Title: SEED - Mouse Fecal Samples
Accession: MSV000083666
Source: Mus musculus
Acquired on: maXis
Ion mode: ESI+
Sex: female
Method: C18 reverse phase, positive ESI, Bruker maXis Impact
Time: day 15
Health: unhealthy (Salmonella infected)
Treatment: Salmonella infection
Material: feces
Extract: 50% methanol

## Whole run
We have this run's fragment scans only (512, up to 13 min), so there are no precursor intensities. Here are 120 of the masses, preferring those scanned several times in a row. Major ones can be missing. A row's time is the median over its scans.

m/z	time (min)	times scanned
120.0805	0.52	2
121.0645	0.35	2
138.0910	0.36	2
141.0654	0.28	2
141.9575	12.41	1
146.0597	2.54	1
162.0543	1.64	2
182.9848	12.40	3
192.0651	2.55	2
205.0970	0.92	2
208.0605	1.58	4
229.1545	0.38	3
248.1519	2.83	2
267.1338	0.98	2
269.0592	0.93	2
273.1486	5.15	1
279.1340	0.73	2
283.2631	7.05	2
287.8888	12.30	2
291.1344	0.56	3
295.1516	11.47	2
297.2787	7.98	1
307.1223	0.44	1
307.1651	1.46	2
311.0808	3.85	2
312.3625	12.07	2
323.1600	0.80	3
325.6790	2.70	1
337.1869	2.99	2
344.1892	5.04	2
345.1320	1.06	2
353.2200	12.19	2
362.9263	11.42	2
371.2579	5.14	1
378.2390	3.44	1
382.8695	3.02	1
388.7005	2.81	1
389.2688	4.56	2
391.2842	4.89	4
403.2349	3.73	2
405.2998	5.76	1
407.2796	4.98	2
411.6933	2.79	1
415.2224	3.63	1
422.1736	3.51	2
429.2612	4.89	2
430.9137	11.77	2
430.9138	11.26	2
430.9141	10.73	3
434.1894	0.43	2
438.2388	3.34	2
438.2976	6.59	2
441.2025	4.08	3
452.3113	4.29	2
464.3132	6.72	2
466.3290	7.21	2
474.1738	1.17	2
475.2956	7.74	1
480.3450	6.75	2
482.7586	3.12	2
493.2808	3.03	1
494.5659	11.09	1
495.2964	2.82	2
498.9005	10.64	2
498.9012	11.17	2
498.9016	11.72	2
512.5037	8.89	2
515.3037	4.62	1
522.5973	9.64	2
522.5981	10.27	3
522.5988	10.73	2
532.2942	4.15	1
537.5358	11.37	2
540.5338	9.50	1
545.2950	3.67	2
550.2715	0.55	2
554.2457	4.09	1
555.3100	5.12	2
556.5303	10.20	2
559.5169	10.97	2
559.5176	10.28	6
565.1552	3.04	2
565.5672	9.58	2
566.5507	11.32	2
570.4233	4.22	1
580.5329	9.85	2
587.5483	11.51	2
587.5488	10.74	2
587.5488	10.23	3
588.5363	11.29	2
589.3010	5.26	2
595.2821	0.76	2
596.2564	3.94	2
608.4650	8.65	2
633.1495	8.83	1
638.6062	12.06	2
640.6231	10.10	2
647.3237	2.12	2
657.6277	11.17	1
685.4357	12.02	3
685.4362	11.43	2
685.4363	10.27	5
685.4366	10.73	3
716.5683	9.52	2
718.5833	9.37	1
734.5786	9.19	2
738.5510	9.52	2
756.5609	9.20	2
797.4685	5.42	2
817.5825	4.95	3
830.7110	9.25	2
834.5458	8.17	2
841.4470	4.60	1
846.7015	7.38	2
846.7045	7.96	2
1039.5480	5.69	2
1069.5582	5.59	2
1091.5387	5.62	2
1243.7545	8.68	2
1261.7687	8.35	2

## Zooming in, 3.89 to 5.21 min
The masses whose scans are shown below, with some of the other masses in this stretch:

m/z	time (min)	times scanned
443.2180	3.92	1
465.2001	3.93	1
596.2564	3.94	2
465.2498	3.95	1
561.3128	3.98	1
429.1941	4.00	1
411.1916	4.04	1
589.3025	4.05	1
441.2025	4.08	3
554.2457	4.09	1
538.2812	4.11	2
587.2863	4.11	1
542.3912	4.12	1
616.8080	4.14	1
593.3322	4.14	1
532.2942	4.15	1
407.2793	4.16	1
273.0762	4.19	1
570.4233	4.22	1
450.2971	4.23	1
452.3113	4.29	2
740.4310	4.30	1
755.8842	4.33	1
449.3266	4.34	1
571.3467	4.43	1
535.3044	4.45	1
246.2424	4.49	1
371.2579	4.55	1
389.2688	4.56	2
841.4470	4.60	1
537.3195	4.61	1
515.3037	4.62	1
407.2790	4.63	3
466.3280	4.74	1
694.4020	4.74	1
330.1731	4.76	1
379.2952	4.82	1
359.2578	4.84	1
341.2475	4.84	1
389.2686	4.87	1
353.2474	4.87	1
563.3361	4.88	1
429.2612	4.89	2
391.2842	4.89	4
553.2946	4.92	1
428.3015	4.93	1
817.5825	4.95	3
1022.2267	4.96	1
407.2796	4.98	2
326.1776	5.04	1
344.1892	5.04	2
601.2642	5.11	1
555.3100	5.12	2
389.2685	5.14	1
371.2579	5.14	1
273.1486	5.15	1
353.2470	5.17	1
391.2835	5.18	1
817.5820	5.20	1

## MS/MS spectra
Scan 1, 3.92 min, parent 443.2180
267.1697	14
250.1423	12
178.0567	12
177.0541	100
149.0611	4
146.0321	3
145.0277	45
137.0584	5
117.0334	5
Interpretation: Composition C24H31N2O6+; not identified further.
Peaks:
- 117.0334 C8H5O+
- 145.0277 C9H5O2+
- 177.0541 C10H9O3+
- 250.1423 C14H20NO3+
- 267.1697 C14H23N2O3+

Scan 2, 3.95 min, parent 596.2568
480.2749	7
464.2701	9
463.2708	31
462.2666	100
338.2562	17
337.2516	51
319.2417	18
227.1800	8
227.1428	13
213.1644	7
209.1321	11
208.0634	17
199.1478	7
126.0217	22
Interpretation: Composition C26H46NO10S2+; not identified further.

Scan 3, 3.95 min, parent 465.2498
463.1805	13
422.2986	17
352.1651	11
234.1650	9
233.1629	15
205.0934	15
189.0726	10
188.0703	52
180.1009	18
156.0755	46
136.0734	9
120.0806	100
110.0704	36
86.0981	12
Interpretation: [M+H]+ of C26H32N4O4; a weak lead is CC(C)CC(NC(=O)C(N)Cc1ccccc1)C(=O)NC(Cc1c[nH]c2ccccc12)C(=O)O or something close to it.
Structure candidates for C26H32N4O4 [M+H]+, most likely first:
- CC(C)CC(NC(=O)C(N)Cc1ccccc1)C(=O)NC(Cc1c[nH]c2ccccc12)C(=O)O (0.23)
- CCC(C)C(N)C(=O)NC(Cc1ccccc1)C(=O)NC(Cc1c[nH]c2ccccc12)C(=O)O (0.09)
- CC(C)CC(N)C(=O)NC(Cc1ccccc1)C(=O)NC(Cc1c[nH]c2ccccc12)C(=O)O (0.09)
- CCC(C)C(NC(=O)C(N)Cc1ccccc1)C(=O)NC(Cc1c[nH]c2ccccc12)C(=O)O (0.05)
- something else (0.54)
Peaks:
- 110.0704 C5H8N3+
- 120.0806 C8H10N+
- 156.0755 C6H10N3O2+
- 180.1009 C10H14NO2+
- 188.0703 C11H10NO2+
- 205.0934 C6H13N4O4+
- 352.1651 C20H22N3O3+

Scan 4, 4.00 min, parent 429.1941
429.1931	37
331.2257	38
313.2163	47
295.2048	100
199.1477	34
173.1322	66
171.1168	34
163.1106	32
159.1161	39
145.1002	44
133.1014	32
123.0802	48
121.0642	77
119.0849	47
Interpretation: Fragments with one fitting formula: 173.1322 C13H17+, 171.1168 C13H15+, 159.1161 C12H15+, 133.1014 C10H13+, 123.0802 C8H11O+, 121.0642 C8H9O+, 119.0849 C9H11+. No confident formula. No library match.

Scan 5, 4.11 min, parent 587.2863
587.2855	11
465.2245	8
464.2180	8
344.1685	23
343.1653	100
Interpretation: C33H39N4O6+; most likely C33H38N4O6 as [M+H]+. No structure assigned. Likely class: Tetrapyrroles and derivatives.
Structure candidates for C33H38N4O6 [M+H]+, most likely first:
- C=CC1=C(C)C(Cc2[nH]c(C=C3N=C(CC4NC(=O)C(C)=C4C=C)C(C)=C3CCC(=O)O)c(CCC(=O)O)c2C)NC1=O (in silico) (0.13)
- something else (0.87)
Peaks:
- 343.1653 C19H23N2O4+
- 464.2180 C26H30N3O5+
- 587.2855 C33H39N4O6+ precursor

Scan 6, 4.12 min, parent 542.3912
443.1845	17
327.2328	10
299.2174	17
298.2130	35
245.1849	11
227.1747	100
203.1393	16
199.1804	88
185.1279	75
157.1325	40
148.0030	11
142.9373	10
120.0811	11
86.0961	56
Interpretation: C27H52N5O6+; most likely C27H51N5O6 as [M+H]+. No structure assigned.
Peaks:
- 86.0961 C5H12N+
- 120.0811 C8H10N+
- 157.1325 C8H17N2O+
- 185.1279 C9H17N2O2+
- 199.1804 C11H23N2O+
- 203.1393 C9H19N2O3+
- 227.1747 C12H23N2O2+
- 245.1849 C12H25N2O3+

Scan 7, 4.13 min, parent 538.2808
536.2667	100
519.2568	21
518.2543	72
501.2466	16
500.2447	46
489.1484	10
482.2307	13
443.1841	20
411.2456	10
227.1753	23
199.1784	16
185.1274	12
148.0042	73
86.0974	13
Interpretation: C26H45NNaO7S+; most likely C26H45NO7S as [M+Na]+. No structure assigned.

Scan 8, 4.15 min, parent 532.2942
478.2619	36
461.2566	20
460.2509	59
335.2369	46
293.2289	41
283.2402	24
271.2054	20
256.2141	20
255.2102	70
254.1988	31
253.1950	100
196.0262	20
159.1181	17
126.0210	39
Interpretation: C26H46NO8S+; most likely C26H45NO8S as [M+H]+. No structure assigned. Likely class: Steroids and steroid derivatives.
Peaks:
- 126.0210 C2H8NO3S+
- 196.0262 C5H10NO5S+
- 253.1950 C19H25+
- 255.2102 C19H27+
- 271.2054 C19H27O+
- 293.2289 C19H33S+
- 335.2369 C24H31O+
- 460.2509 C26H38NO4S+
- 478.2619 C26H40NO5S+

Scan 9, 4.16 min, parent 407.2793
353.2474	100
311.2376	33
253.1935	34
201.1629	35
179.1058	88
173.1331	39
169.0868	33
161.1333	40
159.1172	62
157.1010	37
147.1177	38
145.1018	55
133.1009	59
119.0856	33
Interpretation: C24H39O5+; most likely C24H38O5 as [M+H]+. No structure assigned. Likely class: Steroids and steroid derivatives.
Peaks:
- 119.0856 C9H11+
- 133.1009 C10H13+
- 145.1018 C11H13+
- 157.1010 C12H13+
- 159.1172 C12H15+
- 173.1331 C13H17+
- 179.1058 C11H15O2+
- 201.1629 C15H21+
- 353.2474 C24H33O2+

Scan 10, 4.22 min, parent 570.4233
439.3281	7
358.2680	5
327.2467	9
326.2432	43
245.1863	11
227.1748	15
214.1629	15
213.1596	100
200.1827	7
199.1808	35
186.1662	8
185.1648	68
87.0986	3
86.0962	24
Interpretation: C29H56N5O6+; most likely C29H55N5O6 as [M+H]+. No structure assigned.
Peaks:
- 86.0962 C5H12N+
- 185.1648 C10H21N2O+
- 199.1808 C11H23N2O+
- 213.1596 C11H21N2O2+
- 227.1748 C12H23N2O2+
- 245.1863 C12H25N2O3+
- 326.2432 C17H32N3O3+
- 358.2680 C18H36N3O4+

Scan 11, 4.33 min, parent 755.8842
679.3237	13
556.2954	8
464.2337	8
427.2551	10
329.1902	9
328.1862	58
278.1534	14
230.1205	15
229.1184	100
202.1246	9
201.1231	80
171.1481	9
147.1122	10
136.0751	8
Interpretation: Fragments with one fitting formula: 147.1122 C6H15N2O2+, 136.0751 C8H10NO+. No confident formula. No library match.

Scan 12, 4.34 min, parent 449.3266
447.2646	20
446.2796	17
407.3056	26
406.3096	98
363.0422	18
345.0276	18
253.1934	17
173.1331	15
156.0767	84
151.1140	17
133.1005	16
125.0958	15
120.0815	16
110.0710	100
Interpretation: Fragments with one fitting formula: 156.0767 C6H10N3O2+, 133.1005 C10H13+, 125.0958 C8H13O+, 110.0710 C5H8N3+. No confident formula. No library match.

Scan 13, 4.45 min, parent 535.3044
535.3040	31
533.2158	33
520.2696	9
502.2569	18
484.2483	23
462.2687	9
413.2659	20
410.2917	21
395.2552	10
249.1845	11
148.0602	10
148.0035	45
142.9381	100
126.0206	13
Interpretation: Tentative composition C25H47N2O8S+. A better scan would help confirm this.
Structure candidates for C25H46N2O8S [M+H]+, most likely first:
- C[N+](C)(C)CC(CC(=O)[O-])OC(=O)CCCCCCCC=CCCCCCC(=O)NCCS(=O)(=O)O (in silico) (0.13)
- something else (0.87)
Peaks:
- 148.0602 C5H10NO4+
- 249.1845 C16H25O2+
- 395.2552 C18H39N2O5S+
- 410.2917 C20H44NO5S+
- 413.2659 C18H41N2O6S+
- 484.2483 C25H40O7S+•
- 502.2569 C25H42O8S+•
- 535.3040 C25H47N2O8S+ precursor

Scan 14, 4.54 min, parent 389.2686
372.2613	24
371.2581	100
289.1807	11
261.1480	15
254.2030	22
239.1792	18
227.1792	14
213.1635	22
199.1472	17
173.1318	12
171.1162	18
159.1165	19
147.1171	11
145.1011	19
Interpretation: [M+H-2H2O]+ of C24H40O6; best candidate, uncertain: alpha-Phocaecholic acid, CC(CC(O)C(=O)O)C1CCC2C3C(O)CC4CC(O)CCC4(C)C3CC(O)C12C. Likely class: Steroids and steroid derivatives.
Structure candidates for C24H40O6 [M+H-2H2O]+, most likely first:
- alpha-Phocaecholic acid, CC(CC(O)C(=O)O)C1CCC2C3C(O)CC4CC(O)CCC4(C)C3CC(O)C12C (0.67)
- CC(CC(O)C(=O)O)C1CC(O)C2C3C(O)CC4CC(O)CCC4(C)C3CCC12C (0.04)
- CC(CCC(=O)O)C1(O)CCC2C3C(O)CC4CC(O)CCC4(C)C3CC(O)C21C (0.03)
- something else (0.26)
Peaks:
- 145.1011 C11H13+
- 147.1171 C11H15+
- 159.1165 C12H15+
- 171.1162 C13H15+
- 173.1318 C13H17+
- 199.1472 C15H19+
- 213.1635 C16H21+
- 227.1792 C17H23+
- 239.1792 C18H23+
- 254.2030 C19H26+•
- 261.1480 C16H21O3+
- 371.2581 C24H35O3+

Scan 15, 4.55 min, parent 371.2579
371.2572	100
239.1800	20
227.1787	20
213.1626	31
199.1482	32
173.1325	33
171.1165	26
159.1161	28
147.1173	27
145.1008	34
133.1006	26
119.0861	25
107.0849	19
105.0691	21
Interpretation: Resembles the [M+H-2H2O]+ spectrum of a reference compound (CC(CC(O)C(=O)O)C1CCC2C3C(O)CC4CC(O)CCC4(C)C3CCC12C, m/z 373.2737); the precursor differs by -H2. Ion formula C24H35O3+. The scaffold is a hypothesis.
Peaks:
- 105.0691 C8H9+
- 107.0849 C8H11+
- 119.0861 C9H11+
- 133.1006 C10H13+
- 145.1008 C11H13+
- 147.1173 C11H15+
- 159.1161 C12H15+
- 171.1165 C13H15+
- 173.1325 C13H17+
- 199.1482 C15H19+
- 213.1626 C16H21+
- 227.1787 C17H23+
- 371.2572 C24H35O3+ precursor

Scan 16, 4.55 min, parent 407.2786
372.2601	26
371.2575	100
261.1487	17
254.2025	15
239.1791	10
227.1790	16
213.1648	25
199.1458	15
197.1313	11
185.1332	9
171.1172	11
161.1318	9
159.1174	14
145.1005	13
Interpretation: Elutes with scan 14, and together they fit one molecule, C24H40O6, as [M+H-2H2O]+ there and [M+H-H2O]+ here. That would make the ion C24H39O5+.
Peaks:
- 145.1005 C11H13+
- 159.1174 C12H15+
- 161.1318 C12H17+
- 171.1172 C13H15+
- 197.1313 C15H17+
- 227.1790 C17H23+
- 254.2025 C19H26+•
- 261.1487 C16H21O3+
- 371.2575 C24H35O3+

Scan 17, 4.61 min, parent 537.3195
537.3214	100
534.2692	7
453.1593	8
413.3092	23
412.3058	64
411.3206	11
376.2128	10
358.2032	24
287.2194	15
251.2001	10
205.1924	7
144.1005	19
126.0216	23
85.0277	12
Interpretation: C25H49N2O8S+; most likely C25H48N2O8S as [M+H]+. No structure assigned. Likely class: Fatty Acyls.
Structure candidates for C25H48N2O8S [M+H]+, most likely first:
- C[N+](C)(C)CC(CC(=O)[O-])OC(=O)CCCCCCCCCCCCCCC(=O)NCCS(=O)(=O)O (in silico) (0.22)
- something else (0.78)
Peaks:
- 85.0277 C4H5O2+
- 126.0216 C2H8NO3S+
- 251.2001 C16H27O2+
- 358.2032 C18H32NO4S+
- 411.3206 C23H43N2O4+
- 412.3058 C23H42NO5+
- 537.3214 C25H49N2O8S+ precursor

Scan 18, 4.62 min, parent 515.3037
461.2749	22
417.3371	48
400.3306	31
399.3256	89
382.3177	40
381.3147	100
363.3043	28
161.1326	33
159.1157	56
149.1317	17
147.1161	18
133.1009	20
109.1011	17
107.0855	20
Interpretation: C27H47O7S+; most likely C27H46O7S as [M+H]+. No structure assigned.

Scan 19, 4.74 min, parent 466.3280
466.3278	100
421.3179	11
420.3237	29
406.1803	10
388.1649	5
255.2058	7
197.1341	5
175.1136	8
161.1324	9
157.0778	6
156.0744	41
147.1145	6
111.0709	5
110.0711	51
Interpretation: Composition C25H44N3O5+; not identified further. A better scan would help confirm this.

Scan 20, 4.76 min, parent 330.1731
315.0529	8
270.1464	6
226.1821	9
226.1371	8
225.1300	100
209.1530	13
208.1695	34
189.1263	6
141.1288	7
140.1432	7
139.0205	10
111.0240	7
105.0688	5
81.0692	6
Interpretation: Formula candidates: C16H28NO4S+, score 0.68. If right, neutral C16H27NO4S, [M+H]+. Assuming C16H28NO4S+: assigned product ions: 225.1300 C13H21OS+, 209.1530 C13H21O2+, 208.1695 C13H22NO+, 189.1263 C13H17O+, 140.1432 C9H18N+, 139.0205 C7H7OS+, 105.0688 C8H9+, 81.0692 C6H9+. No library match.

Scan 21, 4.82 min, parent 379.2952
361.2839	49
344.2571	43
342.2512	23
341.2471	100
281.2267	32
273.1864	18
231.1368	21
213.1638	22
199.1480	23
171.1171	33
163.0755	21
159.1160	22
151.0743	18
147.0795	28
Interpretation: C22H39N2O3+; most likely C22H38N2O3 as [M+H]+. No structure assigned. A better scan would help confirm this.
Peaks:
- 147.0795 C10H11O+
- 151.0743 C9H11O2+
- 159.1160 C12H15+
- 163.0755 C10H11O2+
- 171.1171 C13H15+
- 199.1480 C15H19+
- 281.2267 C21H29+
- 344.2571 C22H34NO2+
- 361.2839 C22H37N2O2+

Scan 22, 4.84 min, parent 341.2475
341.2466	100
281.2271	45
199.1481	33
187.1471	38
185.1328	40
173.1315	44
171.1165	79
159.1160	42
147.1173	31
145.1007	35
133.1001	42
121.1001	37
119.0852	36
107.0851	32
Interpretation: Composition C23H33O2+; not identified further. Likely class: Steroids and steroid derivatives.
Peaks:
- 107.0851 C8H11+
- 119.0852 C9H11+
- 121.1001 C9H13+
- 133.1001 C10H13+
- 145.1007 C11H13+
- 147.1173 C11H15+
- 159.1160 C12H15+
- 171.1165 C13H15+
- 173.1315 C13H17+
- 185.1328 C14H17+
- 187.1471 C14H19+
- 199.1481 C15H19+
- 341.2466 C23H33O2+ precursor

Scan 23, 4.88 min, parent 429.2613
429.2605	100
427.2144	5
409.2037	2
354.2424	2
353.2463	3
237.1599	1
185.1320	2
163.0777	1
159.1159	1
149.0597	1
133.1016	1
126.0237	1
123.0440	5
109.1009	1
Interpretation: Tentative composition C24H38NaO5+.
Peaks:
- 109.1009 C8H13+
- 123.0440 C7H7O2+
- 133.1016 C10H13+
- 149.0597 C9H9O2+
- 159.1159 C12H15+
- 185.1320 C14H17+
- 353.2463 C24H33O2+
- 429.2605 C24H38NaO5+ precursor

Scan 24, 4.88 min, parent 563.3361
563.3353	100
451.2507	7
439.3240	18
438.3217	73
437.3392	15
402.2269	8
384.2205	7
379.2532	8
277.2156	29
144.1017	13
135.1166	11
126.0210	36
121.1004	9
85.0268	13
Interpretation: Tentative composition C27H51N2O8S+.
Structure candidates for C27H50N2O8S [M+H]+, most likely first:
- C[N+](C)(C)CC(CC(=O)[O-])OC(=O)CCCCCCCC=CCCCCCCCC(=O)NCCS(=O)(=O)O (in silico) (0.18)
- something else (0.82)
Peaks:
- 121.1004 C9H13+
- 135.1166 C10H15+
- 144.1017 C7H14NO2+
- 277.2156 C18H29O2+
- 379.2532 C22H37NO2S+•
- 384.2205 C20H34NO4S+
- 438.3217 C25H44NO5+
- 451.2507 C25H39O5S+
- 563.3353 C27H51N2O8S+ precursor

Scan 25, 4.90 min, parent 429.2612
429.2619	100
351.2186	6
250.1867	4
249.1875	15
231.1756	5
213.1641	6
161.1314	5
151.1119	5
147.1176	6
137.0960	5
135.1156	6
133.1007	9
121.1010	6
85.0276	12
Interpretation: Tentative composition C24H38NaO5+.
Peaks:
- 85.0276 C4H5O2+
- 121.1010 C9H13+
- 133.1007 C10H13+
- 135.1156 C10H15+
- 137.0960 C9H13O+
- 151.1119 C10H15O+
- 161.1314 C12H17+
- 213.1641 C16H21+
- 429.2619 C24H38NaO5+ precursor

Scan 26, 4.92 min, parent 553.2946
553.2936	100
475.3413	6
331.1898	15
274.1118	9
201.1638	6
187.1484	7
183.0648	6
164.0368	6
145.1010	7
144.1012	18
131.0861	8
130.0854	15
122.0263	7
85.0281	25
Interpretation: Fragments with one fitting formula: 145.1010 C11H13+, 144.1012 C7H14NO2+, 85.0281 C4H5O2+. No confident formula. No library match.

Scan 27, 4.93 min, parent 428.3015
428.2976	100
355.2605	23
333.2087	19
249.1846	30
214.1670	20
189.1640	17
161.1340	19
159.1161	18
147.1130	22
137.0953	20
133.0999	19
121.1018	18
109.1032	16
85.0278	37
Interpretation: Composition C23H42NO6+; not identified further. A better scan would help confirm this.

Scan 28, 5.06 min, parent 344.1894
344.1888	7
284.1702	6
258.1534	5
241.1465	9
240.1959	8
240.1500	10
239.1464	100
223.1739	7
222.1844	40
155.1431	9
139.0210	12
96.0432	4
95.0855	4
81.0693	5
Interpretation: Tentative composition C17H30NO4S+.
Peaks:
- 81.0693 C6H9+
- 95.0855 C7H11+
- 96.0432 C5H6NO+
- 139.0210 C7H7OS+
- 155.1431 C10H19O+
- 222.1844 C14H24NO+
- 239.1464 C14H23OS+
- 240.1959 C14H26NO2+
- 344.1888 C17H30NO4S+ precursor

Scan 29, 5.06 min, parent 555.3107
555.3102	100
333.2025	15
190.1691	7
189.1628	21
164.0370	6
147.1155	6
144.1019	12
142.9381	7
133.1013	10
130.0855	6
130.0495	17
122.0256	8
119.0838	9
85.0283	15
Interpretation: Fragments with one fitting formula: 144.1019 C7H14NO2+, 133.1013 C10H13+, 130.0495 C5H8NO3+, 85.0283 C4H5O2+. No confident formula. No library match.

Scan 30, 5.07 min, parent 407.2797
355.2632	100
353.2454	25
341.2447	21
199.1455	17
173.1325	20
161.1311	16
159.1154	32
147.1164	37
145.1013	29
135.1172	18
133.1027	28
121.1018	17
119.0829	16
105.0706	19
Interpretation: Composition C24H39O5+; not identified further.

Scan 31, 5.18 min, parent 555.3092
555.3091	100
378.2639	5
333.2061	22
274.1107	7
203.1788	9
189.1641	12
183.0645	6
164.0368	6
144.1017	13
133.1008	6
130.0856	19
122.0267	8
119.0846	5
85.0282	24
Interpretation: Formula candidates: C28H47N2O7S+, score 0.53. Assuming C28H47N2O7S+: assigned product ions: 378.2639 C22H36NO4+, 333.2061 C20H29O4+, 274.1107 C12H20NO4S+, 203.1788 C15H23+, 189.1641 C14H21+, 183.0645 C9H11O4+, 164.0368 C5H10NO3S+, 144.1017 C7H14NO2+, 133.1008 C10H13+, 130.0856 C6H12NO2+, 122.0267 C3H8NO2S+, 119.0846 C9H11+, 85.0282 C4H5O2+. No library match.

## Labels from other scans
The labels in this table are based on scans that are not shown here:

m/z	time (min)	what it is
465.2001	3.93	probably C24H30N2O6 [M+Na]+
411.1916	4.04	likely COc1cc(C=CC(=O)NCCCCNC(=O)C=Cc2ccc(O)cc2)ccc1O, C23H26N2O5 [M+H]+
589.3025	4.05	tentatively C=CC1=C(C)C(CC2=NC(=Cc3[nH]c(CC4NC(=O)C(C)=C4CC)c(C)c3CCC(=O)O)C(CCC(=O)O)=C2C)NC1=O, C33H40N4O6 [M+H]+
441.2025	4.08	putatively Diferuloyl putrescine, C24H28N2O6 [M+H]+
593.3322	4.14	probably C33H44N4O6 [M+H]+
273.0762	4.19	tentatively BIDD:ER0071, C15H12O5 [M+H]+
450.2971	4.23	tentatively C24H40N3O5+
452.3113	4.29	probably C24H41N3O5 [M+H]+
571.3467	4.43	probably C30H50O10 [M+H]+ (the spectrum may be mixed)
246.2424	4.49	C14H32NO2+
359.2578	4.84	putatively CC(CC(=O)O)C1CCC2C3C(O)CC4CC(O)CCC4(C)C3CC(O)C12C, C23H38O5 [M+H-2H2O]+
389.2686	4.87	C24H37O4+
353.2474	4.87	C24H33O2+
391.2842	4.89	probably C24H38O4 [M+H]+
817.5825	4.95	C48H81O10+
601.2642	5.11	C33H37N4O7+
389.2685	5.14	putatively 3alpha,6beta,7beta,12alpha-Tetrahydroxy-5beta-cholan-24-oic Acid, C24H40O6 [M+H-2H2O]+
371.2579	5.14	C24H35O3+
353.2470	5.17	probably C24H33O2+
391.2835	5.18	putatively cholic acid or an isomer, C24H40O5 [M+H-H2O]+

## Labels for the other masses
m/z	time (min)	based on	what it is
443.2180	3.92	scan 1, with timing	probably [M+H]+ of the molecule that gives 465.2001 (C24H30N2O6)
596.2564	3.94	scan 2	probably C26H46NO10S2+
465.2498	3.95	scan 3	tentatively CC(C)CC(NC(=O)C(N)Cc1ccccc1)C(=O)NC(Cc1c[nH]c2ccccc12)C(=O)O or an isomer, C26H32N4O4 [M+H]+
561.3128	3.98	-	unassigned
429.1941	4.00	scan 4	unassigned
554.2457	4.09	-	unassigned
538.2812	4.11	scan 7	probably C26H45NO7S [M+Na]+
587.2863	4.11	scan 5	probably C33H38N4O6 [M+H]+
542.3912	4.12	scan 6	probably C27H51N5O6 [M+H]+
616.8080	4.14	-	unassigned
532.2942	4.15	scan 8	probably C26H45NO8S [M+H]+
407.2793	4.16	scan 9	probably C24H38O5 [M+H]+
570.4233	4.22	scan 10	probably C29H55N5O6 [M+H]+
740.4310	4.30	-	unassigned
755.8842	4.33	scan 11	unassigned
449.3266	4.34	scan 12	unassigned
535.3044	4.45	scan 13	tentatively C25H47N2O8S+
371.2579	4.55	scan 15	C24H35O3+
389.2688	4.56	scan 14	tentatively alpha-Phocaecholic acid, C24H40O6 [M+H-2H2O]+
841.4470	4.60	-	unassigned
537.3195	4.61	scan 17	probably C25H48N2O8S [M+H]+
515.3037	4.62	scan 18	probably C27H46O7S [M+H]+
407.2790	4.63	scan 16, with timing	probably [M+H-H2O]+ of the molecule that gives 389.2688 (tentatively alpha-Phocaecholic acid)
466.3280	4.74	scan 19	probably C25H44N3O5+
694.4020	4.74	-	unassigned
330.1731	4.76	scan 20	unassigned
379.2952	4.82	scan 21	probably C22H38N2O3 [M+H]+
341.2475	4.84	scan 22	C23H33O2+
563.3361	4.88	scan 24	tentatively C27H51N2O8S+
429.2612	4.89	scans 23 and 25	tentatively C24H38NaO5+
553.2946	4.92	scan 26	unassigned
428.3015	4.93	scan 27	probably C23H42NO6+
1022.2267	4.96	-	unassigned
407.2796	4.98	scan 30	probably C24H39O5+
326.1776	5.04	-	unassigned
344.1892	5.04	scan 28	tentatively C17H30NO4S+
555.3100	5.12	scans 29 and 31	unassigned
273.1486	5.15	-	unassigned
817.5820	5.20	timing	probably [2M+H]+ of the molecule that gives 391.2835 (putatively cholic acid or an isomer)

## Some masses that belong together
- At 3.93 min, 2 masses probably come from one molecule, C24H30N2O6: 465.2001 [M+Na]+ and 443.2180 [M+H]+.
- At 4.56 min, 2 masses probably come from one molecule, tentatively alpha-Phocaecholic acid (C24H40O6): 389.2688 [M+H-2H2O]+ and 407.2790 [M+H-H2O]+.
- At 5.18 min, 2 masses probably come from one molecule, putatively cholic acid or an isomer (C24H40O5): 391.2835 [M+H-H2O]+ and 817.5820 [2M+H]+.